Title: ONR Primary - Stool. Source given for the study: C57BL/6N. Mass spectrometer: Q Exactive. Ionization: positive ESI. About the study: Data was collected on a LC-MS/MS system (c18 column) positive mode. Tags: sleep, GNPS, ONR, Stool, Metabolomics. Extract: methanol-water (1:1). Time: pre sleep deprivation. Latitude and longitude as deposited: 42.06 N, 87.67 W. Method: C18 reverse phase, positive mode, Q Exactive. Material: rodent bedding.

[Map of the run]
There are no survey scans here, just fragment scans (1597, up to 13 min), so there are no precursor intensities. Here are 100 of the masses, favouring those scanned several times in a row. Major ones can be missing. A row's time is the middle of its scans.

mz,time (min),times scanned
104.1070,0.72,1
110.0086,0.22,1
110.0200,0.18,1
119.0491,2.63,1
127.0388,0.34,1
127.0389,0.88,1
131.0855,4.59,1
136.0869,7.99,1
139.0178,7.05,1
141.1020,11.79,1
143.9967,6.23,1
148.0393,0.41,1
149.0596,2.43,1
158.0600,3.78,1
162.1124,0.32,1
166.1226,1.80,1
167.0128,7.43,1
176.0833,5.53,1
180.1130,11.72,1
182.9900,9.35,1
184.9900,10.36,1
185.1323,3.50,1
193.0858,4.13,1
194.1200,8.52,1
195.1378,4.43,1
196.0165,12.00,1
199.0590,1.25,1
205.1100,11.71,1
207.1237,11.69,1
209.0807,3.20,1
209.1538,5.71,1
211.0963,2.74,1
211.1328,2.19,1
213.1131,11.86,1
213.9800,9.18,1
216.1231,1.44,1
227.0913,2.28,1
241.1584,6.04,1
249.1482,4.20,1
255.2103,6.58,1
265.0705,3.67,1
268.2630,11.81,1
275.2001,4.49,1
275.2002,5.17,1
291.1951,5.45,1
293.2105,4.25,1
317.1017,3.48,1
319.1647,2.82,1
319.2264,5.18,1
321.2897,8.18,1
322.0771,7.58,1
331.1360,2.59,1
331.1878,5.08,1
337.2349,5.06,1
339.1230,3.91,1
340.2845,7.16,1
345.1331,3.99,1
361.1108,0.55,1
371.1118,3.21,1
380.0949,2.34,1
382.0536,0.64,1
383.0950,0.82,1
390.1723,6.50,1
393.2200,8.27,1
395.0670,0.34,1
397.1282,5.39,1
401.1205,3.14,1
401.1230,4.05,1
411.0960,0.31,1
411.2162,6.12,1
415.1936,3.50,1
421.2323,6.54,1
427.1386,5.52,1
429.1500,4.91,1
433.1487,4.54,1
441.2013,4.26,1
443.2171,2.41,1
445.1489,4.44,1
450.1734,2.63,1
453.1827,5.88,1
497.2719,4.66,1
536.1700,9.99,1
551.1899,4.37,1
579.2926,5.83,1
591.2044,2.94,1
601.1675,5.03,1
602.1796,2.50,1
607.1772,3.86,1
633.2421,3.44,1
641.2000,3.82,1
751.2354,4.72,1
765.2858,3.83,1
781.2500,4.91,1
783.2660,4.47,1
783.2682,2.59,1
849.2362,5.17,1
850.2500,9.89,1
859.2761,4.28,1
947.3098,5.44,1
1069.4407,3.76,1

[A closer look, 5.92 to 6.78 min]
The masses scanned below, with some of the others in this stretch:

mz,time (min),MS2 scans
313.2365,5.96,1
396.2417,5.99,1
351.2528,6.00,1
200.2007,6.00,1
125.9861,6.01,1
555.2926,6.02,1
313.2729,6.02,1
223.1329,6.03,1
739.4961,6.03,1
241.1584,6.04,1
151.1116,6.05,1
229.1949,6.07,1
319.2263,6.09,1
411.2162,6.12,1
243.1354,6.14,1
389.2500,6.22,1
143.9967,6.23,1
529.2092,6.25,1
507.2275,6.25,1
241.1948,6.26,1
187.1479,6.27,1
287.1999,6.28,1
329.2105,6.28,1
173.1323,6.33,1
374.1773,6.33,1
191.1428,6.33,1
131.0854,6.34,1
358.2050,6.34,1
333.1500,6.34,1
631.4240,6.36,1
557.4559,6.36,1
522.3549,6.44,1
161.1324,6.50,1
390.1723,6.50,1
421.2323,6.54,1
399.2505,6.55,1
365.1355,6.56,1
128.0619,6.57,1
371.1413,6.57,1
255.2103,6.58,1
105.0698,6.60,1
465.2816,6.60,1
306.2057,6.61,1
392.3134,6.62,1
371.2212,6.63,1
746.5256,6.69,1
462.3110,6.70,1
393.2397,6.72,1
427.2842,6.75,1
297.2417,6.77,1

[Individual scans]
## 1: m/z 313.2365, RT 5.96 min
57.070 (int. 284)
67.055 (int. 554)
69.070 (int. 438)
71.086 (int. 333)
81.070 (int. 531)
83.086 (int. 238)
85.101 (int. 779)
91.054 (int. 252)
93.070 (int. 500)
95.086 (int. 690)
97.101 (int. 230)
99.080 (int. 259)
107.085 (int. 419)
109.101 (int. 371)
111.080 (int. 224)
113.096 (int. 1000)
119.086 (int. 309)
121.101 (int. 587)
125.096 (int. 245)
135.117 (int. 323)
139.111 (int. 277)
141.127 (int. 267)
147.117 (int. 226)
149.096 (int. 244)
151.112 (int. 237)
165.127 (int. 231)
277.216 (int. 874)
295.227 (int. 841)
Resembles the [M+H-H2O]+ spectrum of 8-hydroxy-8-(3-octyloxiran-2-yl)octanoic acid (CCCCCCCCC1OC1C(O)CCCCCCC(=O)O, m/z 297.2424); the precursor differs by +O. 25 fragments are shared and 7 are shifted. That gives C18H33O4+. Reads as an extra oxygen (hydroxylated or oxidized form). The scaffold is a hypothesis.
Peak formulas, by exact mass: 57.070 C4H9+; 67.055 C5H7+; 69.070 C5H9+; 71.086 C5H11+; 81.070 C6H9+; 83.086 C6H11+; 85.101 C6H13+; 93.070 C7H9+; 95.086 C7H11+; 97.101 C7H13+; 99.080 C6H11O+; 107.085 C8H11+; 109.101 C8H13+; 111.080 C7H11O+; 113.096 C7H13O+; 119.086 C9H11+; 121.101 C9H13+; 125.096 C8H13O+; 135.117 C10H15+; 139.111 C9H15O+; 141.127 C9H17O+; 147.117 C11H15+; 149.096 C10H13O+; 151.112 C10H15O+; 165.127 C11H17O+; 277.216 C18H29O2+; 295.227 C18H31O3+

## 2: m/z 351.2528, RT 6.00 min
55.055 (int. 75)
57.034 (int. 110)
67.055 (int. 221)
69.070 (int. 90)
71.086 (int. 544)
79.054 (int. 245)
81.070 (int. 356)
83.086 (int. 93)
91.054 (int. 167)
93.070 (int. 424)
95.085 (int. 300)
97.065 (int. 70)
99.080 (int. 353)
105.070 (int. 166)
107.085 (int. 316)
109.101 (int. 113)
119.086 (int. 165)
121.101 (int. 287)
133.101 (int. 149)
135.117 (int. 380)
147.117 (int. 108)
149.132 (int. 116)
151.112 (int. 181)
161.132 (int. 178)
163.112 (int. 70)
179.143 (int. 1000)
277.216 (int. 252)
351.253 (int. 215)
The ion is C21H35O4+.
Peak formulas, by exact mass: 55.055 C4H7+; 57.034 C3H5O+; 67.055 C5H7+; 69.070 C5H9+; 71.086 C5H11+; 79.054 C6H7+; 81.070 C6H9+; 83.086 C6H11+; 91.054 C7H7+; 93.070 C7H9+; 95.085 C7H11+; 97.065 C6H9O+; 99.080 C6H11O+; 105.070 C8H9+; 107.085 C8H11+; 109.101 C8H13+; 119.086 C9H11+; 121.101 C9H13+; 133.101 C10H13+; 135.117 C10H15+; 147.117 C11H15+; 149.132 C11H17+; 151.112 C10H15O+; 161.132 C12H17+; 163.112 C11H15O+; 179.143 C12H19O+; 277.216 C18H29O2+; 351.253 C21H35O4+ precursor

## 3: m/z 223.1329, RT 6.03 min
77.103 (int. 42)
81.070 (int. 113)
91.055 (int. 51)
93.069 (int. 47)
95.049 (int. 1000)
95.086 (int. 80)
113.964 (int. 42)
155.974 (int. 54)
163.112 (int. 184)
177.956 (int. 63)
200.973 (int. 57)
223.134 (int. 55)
The ion is C13H19O3+.
Peak formulas, by exact mass: 81.070 C6H9+; 91.055 C7H7+; 93.069 C7H9+; 95.049 C6H7O+; 95.086 C7H11+; 163.112 C11H15O+; 223.134 C13H19O3+ precursor

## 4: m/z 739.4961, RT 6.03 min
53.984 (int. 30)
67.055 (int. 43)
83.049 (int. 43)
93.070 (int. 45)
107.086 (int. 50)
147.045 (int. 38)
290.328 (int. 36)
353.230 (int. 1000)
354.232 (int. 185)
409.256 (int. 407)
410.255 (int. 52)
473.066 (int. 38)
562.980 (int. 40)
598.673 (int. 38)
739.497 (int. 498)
Best ion formula, uncertain: C39H72NaO11+.
Peak formulas, by exact mass: 67.055 C5H7+; 83.049 C5H7O+; 93.070 C7H9+; 107.086 C8H11+; 353.230 C18H34NaO5+; 409.256 C21H38NaO6+; 739.497 C39H72NaO11+ precursor

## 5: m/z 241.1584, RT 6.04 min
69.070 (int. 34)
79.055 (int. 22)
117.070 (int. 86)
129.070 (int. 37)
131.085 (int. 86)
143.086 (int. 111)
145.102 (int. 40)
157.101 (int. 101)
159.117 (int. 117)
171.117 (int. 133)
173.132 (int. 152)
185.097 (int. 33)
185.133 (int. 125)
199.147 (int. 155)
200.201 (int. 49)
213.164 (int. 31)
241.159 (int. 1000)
The ion is C17H21O+.
Peak formulas, by exact mass: 69.070 C5H9+; 79.055 C6H7+; 117.070 C9H9+; 129.070 C10H9+; 131.085 C10H11+; 143.086 C11H11+; 145.102 C11H13+; 157.101 C12H13+; 159.117 C12H15+; 171.117 C13H15+; 173.132 C13H17+; 185.133 C14H17+; 199.147 C15H19+; 213.164 C16H21+; 241.159 C17H21O+ precursor

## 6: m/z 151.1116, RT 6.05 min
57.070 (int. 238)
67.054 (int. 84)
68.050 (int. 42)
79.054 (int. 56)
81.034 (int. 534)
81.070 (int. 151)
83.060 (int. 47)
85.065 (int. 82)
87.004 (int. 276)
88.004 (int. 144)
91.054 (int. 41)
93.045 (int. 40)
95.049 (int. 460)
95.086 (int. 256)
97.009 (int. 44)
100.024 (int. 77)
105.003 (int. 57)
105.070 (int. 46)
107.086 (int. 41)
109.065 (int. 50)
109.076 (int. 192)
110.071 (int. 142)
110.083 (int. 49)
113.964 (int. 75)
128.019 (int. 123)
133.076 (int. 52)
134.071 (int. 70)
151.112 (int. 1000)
The ion is C10H15O+.
Peak formulas, by exact mass: 57.070 C4H9+; 67.054 C5H7+; 79.054 C6H7+; 81.034 C5H5O+; 81.070 C6H9+; 85.065 C5H9O+; 91.054 C7H7+; 95.049 C6H7O+; 95.086 C7H11+; 105.070 C8H9+; 107.086 C8H11+; 109.065 C7H9O+; 151.112 C10H15O+ precursor

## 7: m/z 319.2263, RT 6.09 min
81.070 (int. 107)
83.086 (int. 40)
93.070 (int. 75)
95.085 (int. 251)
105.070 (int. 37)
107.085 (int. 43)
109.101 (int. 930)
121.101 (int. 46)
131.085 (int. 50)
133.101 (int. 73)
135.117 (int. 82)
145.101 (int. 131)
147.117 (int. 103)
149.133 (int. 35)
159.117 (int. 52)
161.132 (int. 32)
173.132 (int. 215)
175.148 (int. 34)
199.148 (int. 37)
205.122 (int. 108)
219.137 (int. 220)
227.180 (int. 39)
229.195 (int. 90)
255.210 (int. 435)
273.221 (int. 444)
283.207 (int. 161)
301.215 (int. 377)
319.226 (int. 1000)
The ion is C20H31O3+.
Peak formulas, by exact mass: 81.070 C6H9+; 83.086 C6H11+; 93.070 C7H9+; 95.085 C7H11+; 107.085 C8H11+; 109.101 C8H13+; 121.101 C9H13+; 131.085 C10H11+; 133.101 C10H13+; 135.117 C10H15+; 145.101 C11H13+; 147.117 C11H15+; 159.117 C12H15+; 173.132 C13H17+; 205.122 C13H17O2+; 219.137 C14H19O2+; 227.180 C17H23+; 229.195 C17H25+; 255.210 C19H27+; 273.221 C19H29O+; 283.207 C20H27O+; 301.215 C20H29O2+; 319.226 C20H31O3+ precursor

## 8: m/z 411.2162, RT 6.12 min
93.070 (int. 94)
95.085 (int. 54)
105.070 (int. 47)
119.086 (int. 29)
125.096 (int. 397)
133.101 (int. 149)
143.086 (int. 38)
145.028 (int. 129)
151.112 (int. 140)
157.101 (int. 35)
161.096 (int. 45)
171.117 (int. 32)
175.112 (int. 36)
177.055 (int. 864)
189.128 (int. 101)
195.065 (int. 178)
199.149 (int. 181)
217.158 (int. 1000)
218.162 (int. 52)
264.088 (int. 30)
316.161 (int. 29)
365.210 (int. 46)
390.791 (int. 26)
The ion is C25H31O5+.
Peak formulas, by exact mass: 93.070 C7H9+; 95.085 C7H11+; 105.070 C8H9+; 125.096 C8H13O+; 133.101 C10H13+; 145.028 C9H5O2+; 151.112 C10H15O+; 161.096 C11H13O+; 177.055 C10H9O3+; 189.128 C13H17O+; 195.065 C10H11O4+; 199.149 C15H19+; 217.158 C15H21O+; 365.210 C24H29O3+

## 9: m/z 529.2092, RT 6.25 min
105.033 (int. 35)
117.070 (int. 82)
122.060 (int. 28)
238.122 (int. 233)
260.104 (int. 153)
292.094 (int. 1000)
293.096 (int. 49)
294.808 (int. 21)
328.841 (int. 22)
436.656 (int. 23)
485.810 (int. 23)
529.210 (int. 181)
[M+Na]+ of Asperphenamate (C32H30N2O4); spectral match. O=C(NC(COC(=O)C(Cc1ccccc1)NC(=O)c1ccccc1)Cc1ccccc1)c1ccccc1. Belongs to Organic acids and derivatives > Carboxylic acids and derivatives.
Peak formulas, by exact mass: 105.033 C7H5O+ benzoyl; 117.070 C9H9+; 122.060 C7H8NO+ from *NC(=O)c1ccccc1; 238.122 C16H16NO+ from *CC(Cc1ccccc1)NC(=O)c1ccccc1; 260.104 C16H15NNaO+; 292.094 C16H15NNaO3+; 529.210 C32H30N2NaO4+ precursor

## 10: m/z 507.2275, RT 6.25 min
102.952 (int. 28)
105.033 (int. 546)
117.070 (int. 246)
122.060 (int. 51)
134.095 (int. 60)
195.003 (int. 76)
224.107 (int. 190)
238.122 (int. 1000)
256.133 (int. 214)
Appears at about the same time as scan 9, and the two masses fit one molecule, C32H30N2O4, as [M+Na]+ there and [M+H]+ here. Asperphenamate, C32H30N2O4, [M+H]+, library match (level 2). SMILES O=C(NC(COC(=O)C(Cc1ccccc1)NC(=O)c1ccccc1)Cc1ccccc1)c1ccccc1. Compound class: Carboxylic acids and derivatives.
Peak formulas, by exact mass: 105.033 C7H5O+ benzoyl; 117.070 C9H9+; 122.060 C7H8NO+ from *NC(=O)c1ccccc1; 134.095 C9H12N+; 224.107 C15H14NO+ from *C(Cc1ccccc1)NC(=O)c1ccccc1; 238.122 C16H16NO+ from *CC(Cc1ccccc1)NC(=O)c1ccccc1; 256.133 C16H18NO2+

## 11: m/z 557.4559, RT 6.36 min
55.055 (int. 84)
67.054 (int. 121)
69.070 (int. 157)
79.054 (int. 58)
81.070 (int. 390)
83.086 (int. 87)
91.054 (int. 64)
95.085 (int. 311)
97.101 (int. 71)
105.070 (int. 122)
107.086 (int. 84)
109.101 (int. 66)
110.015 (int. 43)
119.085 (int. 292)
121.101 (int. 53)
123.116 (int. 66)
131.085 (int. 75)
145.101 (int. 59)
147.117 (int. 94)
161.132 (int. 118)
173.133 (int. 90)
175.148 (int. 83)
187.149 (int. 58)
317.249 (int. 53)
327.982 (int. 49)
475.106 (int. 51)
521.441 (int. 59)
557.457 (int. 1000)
The ion is C36H61O4+. Likely class: Fatty Acyls.
Peak formulas, by exact mass: 55.055 C4H7+; 67.054 C5H7+; 69.070 C5H9+; 79.054 C6H7+; 81.070 C6H9+; 83.086 C6H11+; 91.054 C7H7+; 95.085 C7H11+; 97.101 C7H13+; 105.070 C8H9+; 107.086 C8H11+; 109.101 C8H13+; 119.085 C9H11+; 121.101 C9H13+; 123.116 C9H15+; 131.085 C10H11+; 145.101 C11H13+; 147.117 C11H15+; 161.132 C12H17+; 173.133 C13H17+; 175.148 C13H19+; 187.149 C14H19+; 557.457 C36H61O4+ precursor

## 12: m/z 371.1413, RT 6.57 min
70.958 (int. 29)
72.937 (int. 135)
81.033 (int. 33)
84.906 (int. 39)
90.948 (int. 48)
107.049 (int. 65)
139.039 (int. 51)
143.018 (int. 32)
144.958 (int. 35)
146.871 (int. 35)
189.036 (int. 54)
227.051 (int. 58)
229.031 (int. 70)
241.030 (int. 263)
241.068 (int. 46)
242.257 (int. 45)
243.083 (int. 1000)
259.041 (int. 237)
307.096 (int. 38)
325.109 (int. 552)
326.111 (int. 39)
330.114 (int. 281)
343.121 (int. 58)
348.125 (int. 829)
By mass alone: 139.039 C7H7O3+, 107.049 C7H7O+. Formula: undetermined. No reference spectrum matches.

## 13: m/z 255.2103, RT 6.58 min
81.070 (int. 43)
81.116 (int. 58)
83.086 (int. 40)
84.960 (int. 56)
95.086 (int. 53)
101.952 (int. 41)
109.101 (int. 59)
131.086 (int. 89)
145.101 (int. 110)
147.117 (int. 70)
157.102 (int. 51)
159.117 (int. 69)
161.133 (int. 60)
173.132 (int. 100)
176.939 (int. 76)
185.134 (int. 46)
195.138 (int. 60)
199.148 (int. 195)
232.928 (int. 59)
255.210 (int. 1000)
[M+H-2H2O]+ of C19H30O2; a weak lead is androst-5-en-3beta,17beta-diol, CC12CCC(O)CC1=CCC1C2CCC2(C)C(O)CCC12 or something close to it. Likely class: Steroids and steroid derivatives.
Chance of each structure for C19H30O2 [M+H-2H2O]+: androst-5-en-3beta,17beta-diol, CC12CCC(O)CC1=CCC1C2CCC2(C)C(O)CCC12 0.19; CC12C=CCC1C1C(O)CC3CC(O)CCC3(C)C1CC2 0.13; Cetadiol, CC12CCC3C(CC=C4CC(O)CCC43C)C1CC(O)C2 0.05; something else 0.63
Peak formulas, by exact mass: 81.070 C6H9+; 83.086 C6H11+; 95.086 C7H11+; 109.101 C8H13+; 131.086 C10H11+; 145.101 C11H13+; 147.117 C11H15+; 157.102 C12H13+; 159.117 C12H15+; 161.133 C12H17+; 173.132 C13H17+; 199.148 C15H19+; 255.210 C19H27+ precursor

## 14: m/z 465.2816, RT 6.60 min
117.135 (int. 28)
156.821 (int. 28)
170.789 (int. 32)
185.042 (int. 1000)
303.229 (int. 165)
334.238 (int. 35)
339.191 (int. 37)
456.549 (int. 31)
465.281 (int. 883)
Best ion formula, uncertain: C24H42NaO7+. A better scan would help confirm this.
Peak formulas, by exact mass: 185.042 C6H10NaO5+; 303.229 C18H32NaO2+; 465.281 C24H42NaO7+ precursor

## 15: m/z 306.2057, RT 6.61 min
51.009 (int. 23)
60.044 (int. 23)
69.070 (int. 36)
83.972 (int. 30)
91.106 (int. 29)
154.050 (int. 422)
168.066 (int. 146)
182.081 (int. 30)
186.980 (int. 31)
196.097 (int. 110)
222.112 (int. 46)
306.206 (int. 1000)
Likely formula C18H27NO3 ([M+H]+, ion C18H28NO3+).
Chance of each structure for C18H27NO3 [M+H]+: C=CC1(C)CC(C)CC(C)C1c1c(OC)ccn(OC)c1=O 0.10; CCC1Oc2ccn(OC)c(=O)c2C2C(C)CC(C)CC12C (in silico) 0.04; CCCC1Oc2ccn(O)c(=O)c2C2C(C)CC(C)CC12C (in silico) 0.03; something else 0.83
Peak formulas, by exact mass: 60.044 C2H6NO+; 69.070 C5H9+; 154.050 C7H8NO3+; 168.066 C8H10NO3+; 182.081 C9H12NO3+; 196.097 C10H14NO3+; 222.112 C12H16NO3+; 306.206 C18H28NO3+ precursor

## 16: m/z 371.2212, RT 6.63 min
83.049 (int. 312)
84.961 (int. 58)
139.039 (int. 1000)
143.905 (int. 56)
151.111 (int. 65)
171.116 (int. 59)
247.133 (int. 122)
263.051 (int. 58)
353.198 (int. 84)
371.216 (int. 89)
Formula candidates: C23H31O4+, score 0.81. Under C23H31O4+: peaks explained: 247.133 C15H19O3+, 171.116 C13H15+, 151.111 C10H15O+, 139.039 C7H7O3+, 83.049 C5H7O+. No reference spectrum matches.

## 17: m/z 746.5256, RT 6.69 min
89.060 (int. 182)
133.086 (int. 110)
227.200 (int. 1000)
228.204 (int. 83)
Likely CCCCCCCCCCCC(=O)OCCOCCOCCOCCOCCOCCOCCOCCOCCOCCOCCOCCO or a close isomer (C36H72O14, [M+NH4]+). Likely class: Fatty Acyls.
Peak formulas, by exact mass: 89.060 C4H9O2+; 133.086 C6H13O3+; 227.200 C14H27O2+

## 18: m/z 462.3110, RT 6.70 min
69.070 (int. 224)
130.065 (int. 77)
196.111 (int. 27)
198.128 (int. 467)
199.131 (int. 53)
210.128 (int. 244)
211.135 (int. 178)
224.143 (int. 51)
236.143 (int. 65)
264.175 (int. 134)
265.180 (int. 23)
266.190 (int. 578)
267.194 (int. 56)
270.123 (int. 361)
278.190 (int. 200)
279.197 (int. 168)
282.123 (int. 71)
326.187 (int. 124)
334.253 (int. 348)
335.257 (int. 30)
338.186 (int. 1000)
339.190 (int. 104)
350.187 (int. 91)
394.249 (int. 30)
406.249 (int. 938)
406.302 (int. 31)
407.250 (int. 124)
[M+H]+ of echinulin (C29H39N3O2); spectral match. C=CC(C)(C)c1[nH]c2c(CC=C(C)C)cc(CC=C(C)C)cc2c1CC1NC(=O)C(C)NC1=O.
Peak formulas, by exact mass: 130.065 C9H8N+ indolylmethyl (quinolinium); 198.128 C14H16N+; 210.128 C15H16N+; 211.135 C15H17N+•; 224.143 C16H18N+; 236.143 C17H18N+; 264.175 C19H22N+; 266.190 C19H24N+; 270.123 C15H16N3O2+; 278.190 C20H24N+; 279.197 C20H25N+•; 282.123 C16H16N3O2+; 326.187 C19H24N3O2+; 334.253 C24H32N+; 338.186 C20H24N3O2+; 350.187 C21H24N3O2+; 394.249 C24H32N3O2+; 406.249 C25H32N3O2+

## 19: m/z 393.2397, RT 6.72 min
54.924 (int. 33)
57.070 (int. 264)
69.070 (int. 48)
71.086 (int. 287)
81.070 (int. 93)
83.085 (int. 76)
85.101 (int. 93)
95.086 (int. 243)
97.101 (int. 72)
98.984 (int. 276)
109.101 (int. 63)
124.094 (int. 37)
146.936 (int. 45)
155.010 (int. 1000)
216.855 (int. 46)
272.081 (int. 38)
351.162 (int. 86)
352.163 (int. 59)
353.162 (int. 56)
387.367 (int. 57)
The ion is C19H38O6P+. Likely class: Glycerophospholipids.
Peak formulas, by exact mass: 57.070 C4H9+; 69.070 C5H9+; 71.086 C5H11+; 81.070 C6H9+; 83.085 C6H11+; 85.101 C6H13+; 95.086 C7H11+; 97.101 C7H13+; 98.984 H4O4P+; 109.101 C8H13+; 155.010 C3H8O5P+

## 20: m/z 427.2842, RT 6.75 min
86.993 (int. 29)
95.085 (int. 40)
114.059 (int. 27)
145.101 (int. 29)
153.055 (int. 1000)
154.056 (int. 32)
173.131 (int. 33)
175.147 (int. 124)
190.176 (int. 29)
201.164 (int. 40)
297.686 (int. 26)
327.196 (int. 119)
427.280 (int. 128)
Likely formula C27H38O4 ([M+H]+, ion C27H39O4+).
Chance of each structure for C27H38O4 [M+H]+: Subglutinol A, C=C1CCC2C3(C)CC(C=C(C)C)OC3CCC2(C)C1Cc1c(O)c(C)c(C)oc1=O 0.40; C=C1CCC2C(C)(CC(O)C=C(C)C)C3CCC2(C)C1Cc1c(oc(=O)c(C)c1C)O3 0.06; something else 0.54
Peak formulas, by exact mass: 153.055 C8H9O3+; 175.147 C13H19+; 327.196 C21H27O3+; 427.280 C27H39O4+ precursor

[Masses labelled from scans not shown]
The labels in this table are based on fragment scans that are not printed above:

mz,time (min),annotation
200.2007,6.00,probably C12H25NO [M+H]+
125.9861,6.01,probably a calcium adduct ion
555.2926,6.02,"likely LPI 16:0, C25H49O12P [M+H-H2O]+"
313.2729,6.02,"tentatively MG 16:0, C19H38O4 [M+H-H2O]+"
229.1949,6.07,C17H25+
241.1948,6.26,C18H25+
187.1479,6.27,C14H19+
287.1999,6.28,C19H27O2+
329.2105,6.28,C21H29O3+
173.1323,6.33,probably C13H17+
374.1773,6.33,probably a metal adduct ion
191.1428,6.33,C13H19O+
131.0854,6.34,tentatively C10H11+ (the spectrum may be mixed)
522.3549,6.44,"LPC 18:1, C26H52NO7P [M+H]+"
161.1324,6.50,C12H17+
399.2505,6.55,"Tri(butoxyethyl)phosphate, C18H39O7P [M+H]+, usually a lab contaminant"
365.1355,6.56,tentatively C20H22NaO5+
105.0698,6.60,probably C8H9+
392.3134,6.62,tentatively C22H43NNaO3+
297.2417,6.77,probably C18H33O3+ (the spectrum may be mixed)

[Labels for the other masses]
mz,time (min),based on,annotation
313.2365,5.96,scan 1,C18H33O4+
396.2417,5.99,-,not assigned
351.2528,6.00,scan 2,C21H35O4+
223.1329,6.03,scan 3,C13H19O3+
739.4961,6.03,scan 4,tentatively C39H72NaO11+
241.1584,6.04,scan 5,C17H21O+
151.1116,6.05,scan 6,C10H15O+
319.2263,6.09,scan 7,C20H31O3+
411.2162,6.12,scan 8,C25H31O5+
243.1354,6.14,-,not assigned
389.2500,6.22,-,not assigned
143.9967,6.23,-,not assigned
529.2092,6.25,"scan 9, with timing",probably [M+Na]+ of the molecule that gives 507.2275 (putatively Asperphenamate)
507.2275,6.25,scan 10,"putatively Asperphenamate, C32H30N2O4 [M+H]+"
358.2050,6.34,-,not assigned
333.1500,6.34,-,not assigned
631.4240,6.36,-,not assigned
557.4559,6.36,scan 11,C36H61O4+
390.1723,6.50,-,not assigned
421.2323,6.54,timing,"probably [M+Na]+ of the molecule that gives 399.2505 (Tri(butoxyethyl)phosphate), usually a lab contaminant"
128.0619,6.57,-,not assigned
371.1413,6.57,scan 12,not assigned
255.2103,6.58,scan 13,"tentatively androst-5-en-3beta,17beta-diol or an isomer, C19H30O2 [M+H-2H2O]+"
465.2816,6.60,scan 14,tentatively C24H42NaO7+
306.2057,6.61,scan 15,probably C18H27NO3 [M+H]+
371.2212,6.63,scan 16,not assigned
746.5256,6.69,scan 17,"likely CCCCCCCCCCCC(=O)OCCOCCOCCOCCOCCOCCOCCOCCOCCOCCOCCOCCO or an isomer, C36H72O14 [M+NH4]+, usually a lab contaminant"
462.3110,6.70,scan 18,"putatively echinulin, C29H39N3O2 [M+H]+"
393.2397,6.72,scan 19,C19H38O6P+
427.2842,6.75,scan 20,probably C27H38O4 [M+H]+

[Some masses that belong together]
- At 6.25 min, 2 masses probably come from one molecule, putatively Asperphenamate (C32H30N2O4): 507.2275 [M+H]+ and 529.2092 [M+Na]+.
- At 6.55 min, 2 masses probably come from one molecule, Tri(butoxyethyl)phosphate (C18H39O7P), usually a lab contaminant: 399.2505 [M+H]+ and 421.2323 [M+Na]+.